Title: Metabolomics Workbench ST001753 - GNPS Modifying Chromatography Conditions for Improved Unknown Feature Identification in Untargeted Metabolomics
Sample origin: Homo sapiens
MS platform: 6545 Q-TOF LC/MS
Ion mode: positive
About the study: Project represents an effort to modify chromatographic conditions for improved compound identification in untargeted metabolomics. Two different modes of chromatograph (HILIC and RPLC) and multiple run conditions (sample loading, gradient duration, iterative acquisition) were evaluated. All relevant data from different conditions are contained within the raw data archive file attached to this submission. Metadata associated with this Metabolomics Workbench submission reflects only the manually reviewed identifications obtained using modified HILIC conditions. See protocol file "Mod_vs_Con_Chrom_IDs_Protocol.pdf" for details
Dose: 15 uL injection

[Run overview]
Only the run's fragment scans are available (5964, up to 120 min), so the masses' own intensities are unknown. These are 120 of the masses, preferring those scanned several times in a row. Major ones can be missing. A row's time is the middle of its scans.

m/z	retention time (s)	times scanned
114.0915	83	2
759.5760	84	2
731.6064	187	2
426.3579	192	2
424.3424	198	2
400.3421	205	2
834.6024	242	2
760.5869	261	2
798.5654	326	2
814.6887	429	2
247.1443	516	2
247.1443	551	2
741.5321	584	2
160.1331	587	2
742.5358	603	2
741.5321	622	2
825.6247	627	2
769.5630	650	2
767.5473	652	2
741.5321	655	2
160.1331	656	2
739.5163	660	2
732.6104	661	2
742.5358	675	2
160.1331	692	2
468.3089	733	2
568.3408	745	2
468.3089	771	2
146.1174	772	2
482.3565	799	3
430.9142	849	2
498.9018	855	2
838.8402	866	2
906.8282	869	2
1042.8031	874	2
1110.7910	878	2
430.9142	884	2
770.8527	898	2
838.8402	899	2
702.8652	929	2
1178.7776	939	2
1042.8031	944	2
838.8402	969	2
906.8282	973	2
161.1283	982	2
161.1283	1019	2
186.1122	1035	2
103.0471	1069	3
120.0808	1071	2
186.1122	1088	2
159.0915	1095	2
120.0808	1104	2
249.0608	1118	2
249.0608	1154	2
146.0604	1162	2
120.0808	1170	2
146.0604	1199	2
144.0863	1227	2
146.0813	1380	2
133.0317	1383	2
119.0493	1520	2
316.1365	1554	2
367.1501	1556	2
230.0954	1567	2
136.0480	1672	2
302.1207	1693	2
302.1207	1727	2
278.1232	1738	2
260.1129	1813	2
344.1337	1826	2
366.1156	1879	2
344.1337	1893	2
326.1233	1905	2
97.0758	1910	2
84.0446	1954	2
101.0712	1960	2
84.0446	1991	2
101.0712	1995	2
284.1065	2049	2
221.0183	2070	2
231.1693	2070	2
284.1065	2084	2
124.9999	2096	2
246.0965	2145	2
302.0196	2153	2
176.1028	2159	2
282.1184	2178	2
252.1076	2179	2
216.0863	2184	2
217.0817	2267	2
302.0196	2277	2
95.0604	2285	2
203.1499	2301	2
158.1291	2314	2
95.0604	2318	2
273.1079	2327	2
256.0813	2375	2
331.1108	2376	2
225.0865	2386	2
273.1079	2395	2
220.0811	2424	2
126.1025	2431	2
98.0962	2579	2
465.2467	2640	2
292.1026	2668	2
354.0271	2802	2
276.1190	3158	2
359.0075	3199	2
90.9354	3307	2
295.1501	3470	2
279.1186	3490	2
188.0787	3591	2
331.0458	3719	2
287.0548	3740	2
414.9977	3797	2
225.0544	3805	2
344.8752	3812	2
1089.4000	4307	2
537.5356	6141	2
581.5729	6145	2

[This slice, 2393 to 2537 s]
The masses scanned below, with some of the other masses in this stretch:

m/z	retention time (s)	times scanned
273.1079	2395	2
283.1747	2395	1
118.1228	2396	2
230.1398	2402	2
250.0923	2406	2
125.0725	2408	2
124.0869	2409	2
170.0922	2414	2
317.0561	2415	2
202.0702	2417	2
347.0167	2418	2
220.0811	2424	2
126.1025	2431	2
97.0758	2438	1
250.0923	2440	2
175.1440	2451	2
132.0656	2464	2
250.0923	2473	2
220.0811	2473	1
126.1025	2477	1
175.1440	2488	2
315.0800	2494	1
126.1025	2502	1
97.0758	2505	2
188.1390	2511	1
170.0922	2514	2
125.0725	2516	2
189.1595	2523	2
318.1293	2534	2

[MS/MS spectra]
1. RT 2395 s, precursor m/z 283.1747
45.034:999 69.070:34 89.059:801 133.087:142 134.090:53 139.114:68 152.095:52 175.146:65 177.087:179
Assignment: [M+H]+ of C12H26O7; best candidate, uncertain: Hexaethylene glycol, OCCOCCOCCOCCOCCOCCO. Confidence 0.69. Likely class: Organooxygen compounds.
Assigned peaks:
89.059 C4H9O2+
45.034 C2H5O+
Structure candidates for C12H26O7 [M+H]+, most likely first:
Hexaethylene glycol, OCCOCCOCCOCCOCCOCCO 0.69
none of these 0.31

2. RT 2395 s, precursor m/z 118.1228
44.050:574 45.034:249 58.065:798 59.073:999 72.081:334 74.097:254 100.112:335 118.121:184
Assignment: [M+H]+ of C6H15NO, probably N,N-Diethylethanolamine, CCN(CC)CCO. Confidence 0.80. Likely class: Organonitrogen compounds.
Assigned peaks:
118.121 precursor
100.112 C6H14N+
74.097 C4H12N+
72.081 C4H10N+
58.065 C3H8N+
45.034 C2H5O+
44.050 C2H6N+
Structure candidates for C6H15NO [M+H]+, most likely first:
N,N-Diethylethanolamine, CCN(CC)CCO 0.80
none of these 0.20

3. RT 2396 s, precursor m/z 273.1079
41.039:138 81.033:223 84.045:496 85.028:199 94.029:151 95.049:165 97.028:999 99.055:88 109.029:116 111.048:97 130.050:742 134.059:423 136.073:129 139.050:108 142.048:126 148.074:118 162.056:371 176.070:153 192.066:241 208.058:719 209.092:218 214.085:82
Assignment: Ion formula C11H17N2O6+; adduct and structure open. Confidence 0.99.
Assigned peaks:
209.092 C10H13N2O3+
192.066 C10H10NO3+
176.070 C10H10NO2+
162.056 C9H8NO2+
139.050 C6H7N2O2+
134.059 C8H8NO+
130.050 C5H8NO3+
109.029 C6H5O2+
99.055 C4H7N2O+
97.028 C5H5O2+
95.049 C6H7O+
94.029 C5H4NO+
85.028 C4H5O2+
84.045 C4H6NO+
81.033 C5H5O+
41.039 C3H5+

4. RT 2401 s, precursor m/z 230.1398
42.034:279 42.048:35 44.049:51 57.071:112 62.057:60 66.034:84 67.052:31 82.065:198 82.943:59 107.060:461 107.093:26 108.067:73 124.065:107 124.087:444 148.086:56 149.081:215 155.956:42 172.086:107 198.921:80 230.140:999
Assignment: Ion formula probably C12H16N5+. Confidence 0.90. Likely class: Diazines. This scan alone may not settle the call.
Assigned peaks:
230.140 precursor
172.086 C10H10N3+
149.081 C7H9N4+
148.086 C8H10N3+
124.087 C6H10N3+
108.067 C6H8N2+•
107.060 C6H7N2+
82.065 C5H8N+
66.034 C4H4N+
57.071 C4H9+
44.049 C2H6N+
42.034 C2H4N+

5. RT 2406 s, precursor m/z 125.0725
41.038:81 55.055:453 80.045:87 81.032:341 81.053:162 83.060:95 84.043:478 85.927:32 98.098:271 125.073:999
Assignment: By mass alone: 55.055 C4H7+. No formula scored well. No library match.

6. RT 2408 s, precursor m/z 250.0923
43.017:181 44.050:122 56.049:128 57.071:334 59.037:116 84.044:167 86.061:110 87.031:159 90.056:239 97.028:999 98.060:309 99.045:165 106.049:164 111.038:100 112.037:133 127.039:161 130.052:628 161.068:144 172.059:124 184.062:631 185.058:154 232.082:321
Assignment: Ion formula C9H16NO7+; adduct and structure open. Confidence 0.98.
Assigned peaks:
232.082 C9H14NO6+
127.039 C6H7O3+
106.049 C3H8NO3+
98.060 C5H8NO+
97.028 C5H5O2+
86.061 C4H8NO+
84.044 C4H6NO+
57.071 C4H9+
56.049 C3H6N+
44.050 C2H6N+
43.017 C2H3O+
Structure candidates, most likely first:
Neuraminic acid, NC1C(O)CC(O)(C(=O)O)OC1C(O)C(O)CO as [M+H-H2O]+ 0.09
O=C1NC2C(OC1CO)OC(CO)C(O)C2O as [M+H]+ 0.04
5-Adgha, CC(=O)NC(C(O)CO)C(O)CC(=O)C(=O)O as [M+H]+ 0.04
none of these 0.83

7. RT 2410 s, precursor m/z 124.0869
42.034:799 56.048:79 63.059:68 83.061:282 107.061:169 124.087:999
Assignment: Ion formula C6H10N3+; adduct and structure open. This scan alone may not settle the call. Confidence 0.96.
Assigned peaks:
124.087 precursor
83.061 C4H7N2+
42.034 C2H4N+

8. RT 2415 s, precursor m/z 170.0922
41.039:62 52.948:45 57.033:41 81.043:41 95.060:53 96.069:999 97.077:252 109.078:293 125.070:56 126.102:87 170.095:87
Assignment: Ion formula C7H12N3O2+; adduct and structure open. This scan alone may not settle the call.

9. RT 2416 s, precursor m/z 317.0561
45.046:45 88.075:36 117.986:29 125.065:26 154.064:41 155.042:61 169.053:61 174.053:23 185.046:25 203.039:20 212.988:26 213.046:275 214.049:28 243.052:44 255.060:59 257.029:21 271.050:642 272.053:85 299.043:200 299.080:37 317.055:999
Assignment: Neutral losses: CH2O2 to 271.050. By mass alone: 88.075 C4H10NO+. Ranked ion formulas (unconfirmed): C10H13N4O6S+ 0.14. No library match.

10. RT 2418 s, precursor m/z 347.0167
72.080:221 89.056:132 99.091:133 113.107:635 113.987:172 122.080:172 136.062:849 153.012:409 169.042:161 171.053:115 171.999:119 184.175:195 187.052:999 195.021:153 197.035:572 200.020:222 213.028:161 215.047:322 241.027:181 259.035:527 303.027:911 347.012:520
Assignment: Neutral losses: CO2 to 303.027. By mass alone: 122.080 C4H12NO3+, 113.107 C6H13N2+, 99.091 C5H11N2+, 72.080 C4H10N+. No formula scored well. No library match.

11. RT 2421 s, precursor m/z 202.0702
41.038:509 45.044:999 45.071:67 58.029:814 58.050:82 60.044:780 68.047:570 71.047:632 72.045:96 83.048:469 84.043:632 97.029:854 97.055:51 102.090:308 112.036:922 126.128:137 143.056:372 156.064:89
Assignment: Ion formula probably C8H12NO5+. This scan alone may not settle the call.

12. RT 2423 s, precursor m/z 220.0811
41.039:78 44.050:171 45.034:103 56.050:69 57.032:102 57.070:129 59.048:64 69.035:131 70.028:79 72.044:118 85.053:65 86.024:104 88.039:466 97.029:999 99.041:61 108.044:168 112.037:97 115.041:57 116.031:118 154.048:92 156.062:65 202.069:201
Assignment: Ion formula probably C8H14NO6+. Confidence 0.66.
Assigned peaks:
108.044 C6H6NO+
97.029 C5H5O2+
88.039 C3H6NO2+
86.024 C3H4NO2+
72.044 C3H6NO+
70.028 C3H4NO+
57.070 C4H9+
57.032 C3H5O+
56.050 C3H6N+
45.034 C2H5O+
44.050 C2H6N+
41.039 C3H5+

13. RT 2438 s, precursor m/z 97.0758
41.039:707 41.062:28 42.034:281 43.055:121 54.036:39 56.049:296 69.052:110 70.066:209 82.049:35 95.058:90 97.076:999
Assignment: Ion formula C5H9N2+; adduct and structure open. This scan alone may not settle the call. Confidence 0.96.
Assigned peaks:
97.076 precursor
70.066 C4H8N+
56.049 C3H6N+
43.055 C3H7+
42.034 C2H4N+
41.039 C3H5+

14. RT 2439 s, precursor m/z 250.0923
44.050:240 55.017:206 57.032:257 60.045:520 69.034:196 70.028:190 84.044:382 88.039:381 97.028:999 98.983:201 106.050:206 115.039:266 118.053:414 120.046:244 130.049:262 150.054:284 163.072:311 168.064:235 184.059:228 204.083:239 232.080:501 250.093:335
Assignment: Ion formula C9H16NO7+; adduct and structure open. Confidence 0.96.
Assigned peaks:
250.093 precursor
232.080 C9H14NO6+
168.064 C8H10NO3+
130.049 C5H8NO3+
115.039 C5H7O3+
106.050 C3H8NO3+
97.028 C5H5O2+
88.039 C3H6NO2+
84.044 C4H6NO+
70.028 C3H4NO+
60.045 C2H6NO+
55.017 C3H3O+
44.050 C2H6N+
Structure candidates, most likely first:
O=C1NC2C(OC1CO)OC(CO)C(O)C2O as [M+H]+ 0.07
5-acetamido-3,5-dideoxy-arabino-hept-2-ulopyranosonic acid, CC(=O)NC1C(O)CC(O)(C(=O)O)OC1CO as [M+H]+ 0.06
5-amino-4,6,7,8,9-pentahydroxy-2-oxononanoic acid, NC(C(O)CC(=O)C(=O)O)C(O)C(O)C(O)CO as [M+H-H2O]+ 0.04
none of these 0.83

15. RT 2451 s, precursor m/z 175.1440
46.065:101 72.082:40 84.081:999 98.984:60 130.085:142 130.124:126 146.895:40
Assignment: Ion formula probably C8H19N2O2+. This spectrum alone may not be enough to confirm it. Confidence 0.71.
Assigned peaks:
130.085 C6H12NO2+
84.081 C5H10N+
46.065 C2H8N+

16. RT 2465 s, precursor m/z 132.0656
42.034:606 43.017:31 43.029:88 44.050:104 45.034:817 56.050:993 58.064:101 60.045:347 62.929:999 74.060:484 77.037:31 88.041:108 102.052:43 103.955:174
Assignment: Likely formula C5H9NO3 ([M+H]+, ion C5H10NO3+). Confidence 0.89.
Assigned peaks:
74.060 C3H8NO+
60.045 C2H6NO+
56.050 C3H6N+
45.034 C2H5O+
44.050 C2H6N+
42.034 C2H4N+
Structure candidates for C5H9NO3 [M+H]+, most likely first:
3-(2-hydroxyethyl)-1,3-oxazolidin-5-one, O=C1CN(CCO)CO1 0.06
2-(1,3-oxazolidin-3-yl)acetic acid, O=C(O)CN1CCOC1 0.06
none of these 0.88

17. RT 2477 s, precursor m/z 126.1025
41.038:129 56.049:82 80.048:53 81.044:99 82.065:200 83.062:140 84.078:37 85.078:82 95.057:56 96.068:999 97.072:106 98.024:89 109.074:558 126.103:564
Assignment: Ion formula C6H12N3+; adduct and structure open. May be an in-source fragment. Confidence 0.95.
Assigned peaks:
126.103 precursor
82.065 C5H8N+
81.044 C4H5N2+
56.049 C3H6N+
41.038 C3H5+

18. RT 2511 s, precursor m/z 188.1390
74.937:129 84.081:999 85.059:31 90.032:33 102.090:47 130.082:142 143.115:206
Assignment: [M+H]+ of C8H17N3O2; best candidate, uncertain: NIL, CC(=N)NCCCCC(N)C(=O)O. Confidence 0.51. Likely class: Carboxylic acids and derivatives. This scan alone may not settle the call.
Assigned peaks:
84.081 C5H10N+
Structure candidates for C8H17N3O2 [M+H]+, most likely first:
NIL, CC(=N)NCCCCC(N)C(=O)O 0.51
none of these 0.49

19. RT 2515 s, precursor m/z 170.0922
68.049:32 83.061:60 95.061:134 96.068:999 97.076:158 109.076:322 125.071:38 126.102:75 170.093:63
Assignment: 3-methylhistidine, C7H11N3O2, [M+H]+, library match (level 2). SMILES Cn1cncc1CC(N)C(=O)O. Compound class: Organic acids and derivatives > Carboxylic acids and derivatives.
Assigned peaks:
170.093 precursor
126.102 C6H12N3+
125.071 C6H9N2O+
109.076 C6H9N2+
97.076 C5H9N2+ from *Cc1cncn1C
95.061 C5H7N2+ from *Cc1cncn1C
83.061 C4H7N2+ from *c1cncn1C
68.049 C4H6N+

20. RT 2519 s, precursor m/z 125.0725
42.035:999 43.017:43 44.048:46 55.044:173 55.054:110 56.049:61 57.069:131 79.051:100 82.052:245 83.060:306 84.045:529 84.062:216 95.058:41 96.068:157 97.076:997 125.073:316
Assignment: Ion formula C6H9N2O+; adduct and structure open. Confidence 0.91.
Assigned peaks:
97.076 C5H9N2+
84.045 C4H6NO+
83.060 C4H7N2+
57.069 C4H9+
55.054 C4H7+
43.017 C2H3O+
42.035 C2H4N+

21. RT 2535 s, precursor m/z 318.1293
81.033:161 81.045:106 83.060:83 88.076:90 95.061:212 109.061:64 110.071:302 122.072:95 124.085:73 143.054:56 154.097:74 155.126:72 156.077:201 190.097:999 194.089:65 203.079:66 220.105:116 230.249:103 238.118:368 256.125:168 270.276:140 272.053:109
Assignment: Likely formula C12H19N3O7 ([M+H]+, ion C12H20N3O7+). Confidence 0.92. Likely class: Carboxylic acids and derivatives.
Assigned peaks:
238.118 C11H16N3O3+
190.097 C10H12N3O+
156.077 C6H10N3O2+
154.097 C7H12N3O+
110.071 C5H8N3+
109.061 C2H9N2O3+
95.061 C5H7N2+
88.076 C4H10NO+
83.060 C4H7N2+
81.045 C4H5N2+
81.033 C5H5O+
Structure candidates for C12H19N3O7 [M+H]+, most likely first:
<small>D</small>-Fructose-<small>L</small>-histidine, O=C(O)C(Cc1cnc[nH]1)NCC(=O)C(O)C(O)C(O)CO 0.07
N-(1-Deoxy-1-fructosyl)histidine, O=C(O)C(Cc1c[nH]cn1)NCC1(O)OC(CO)C(O)C1O 0.07
none of these 0.86

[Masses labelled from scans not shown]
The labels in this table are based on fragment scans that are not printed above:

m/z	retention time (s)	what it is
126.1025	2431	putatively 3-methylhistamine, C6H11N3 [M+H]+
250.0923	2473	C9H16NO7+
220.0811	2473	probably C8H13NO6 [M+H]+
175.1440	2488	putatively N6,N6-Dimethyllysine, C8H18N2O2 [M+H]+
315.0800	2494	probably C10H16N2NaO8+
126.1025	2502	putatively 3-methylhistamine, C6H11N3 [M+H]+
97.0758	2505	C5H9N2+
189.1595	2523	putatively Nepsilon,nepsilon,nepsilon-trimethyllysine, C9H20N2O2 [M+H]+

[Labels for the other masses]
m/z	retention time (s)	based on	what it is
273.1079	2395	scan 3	C11H17N2O6+
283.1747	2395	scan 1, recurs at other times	tentatively Hexaethylene glycol, C12H26O7 [M+H]+, usually a lab contaminant (perhaps background, or a peak's tail)
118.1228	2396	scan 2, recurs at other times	likely N,N-Diethylethanolamine, C6H15NO [M+H]+, usually a lab contaminant (perhaps background, or a peak's tail)
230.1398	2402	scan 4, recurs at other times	tentatively C12H16N5+ (perhaps background, or a peak's tail)
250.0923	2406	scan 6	C9H16NO7+
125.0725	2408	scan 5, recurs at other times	no label (perhaps background, or a peak's tail)
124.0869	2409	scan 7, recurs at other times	probably C6H10N3+ (perhaps background, or a peak's tail)
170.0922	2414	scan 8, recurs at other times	probably C7H12N3O2+ (perhaps background, or a peak's tail)
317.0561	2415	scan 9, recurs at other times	no label (perhaps background, or a peak's tail)
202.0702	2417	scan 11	tentatively C8H12NO5+
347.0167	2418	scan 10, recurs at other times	no label (perhaps background, or a peak's tail)
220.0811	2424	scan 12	tentatively C8H14NO6+
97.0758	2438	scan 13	probably C5H9N2+
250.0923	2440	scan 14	C9H16NO7+
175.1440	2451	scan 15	tentatively C8H19N2O2+
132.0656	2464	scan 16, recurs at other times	probably C5H9NO3 [M+H]+ (perhaps background, or a peak's tail)
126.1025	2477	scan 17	probably C6H12N3+
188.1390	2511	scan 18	tentatively NIL, C8H17N3O2 [M+H]+
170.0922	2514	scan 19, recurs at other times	putatively 3-methylhistidine, C7H11N3O2 [M+H]+ (perhaps background, or a peak's tail)
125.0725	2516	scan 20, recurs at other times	C6H9N2O+ (perhaps background, or a peak's tail)
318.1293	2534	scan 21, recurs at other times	probably C12H19N3O7 [M+H]+ (perhaps background, or a peak's tail)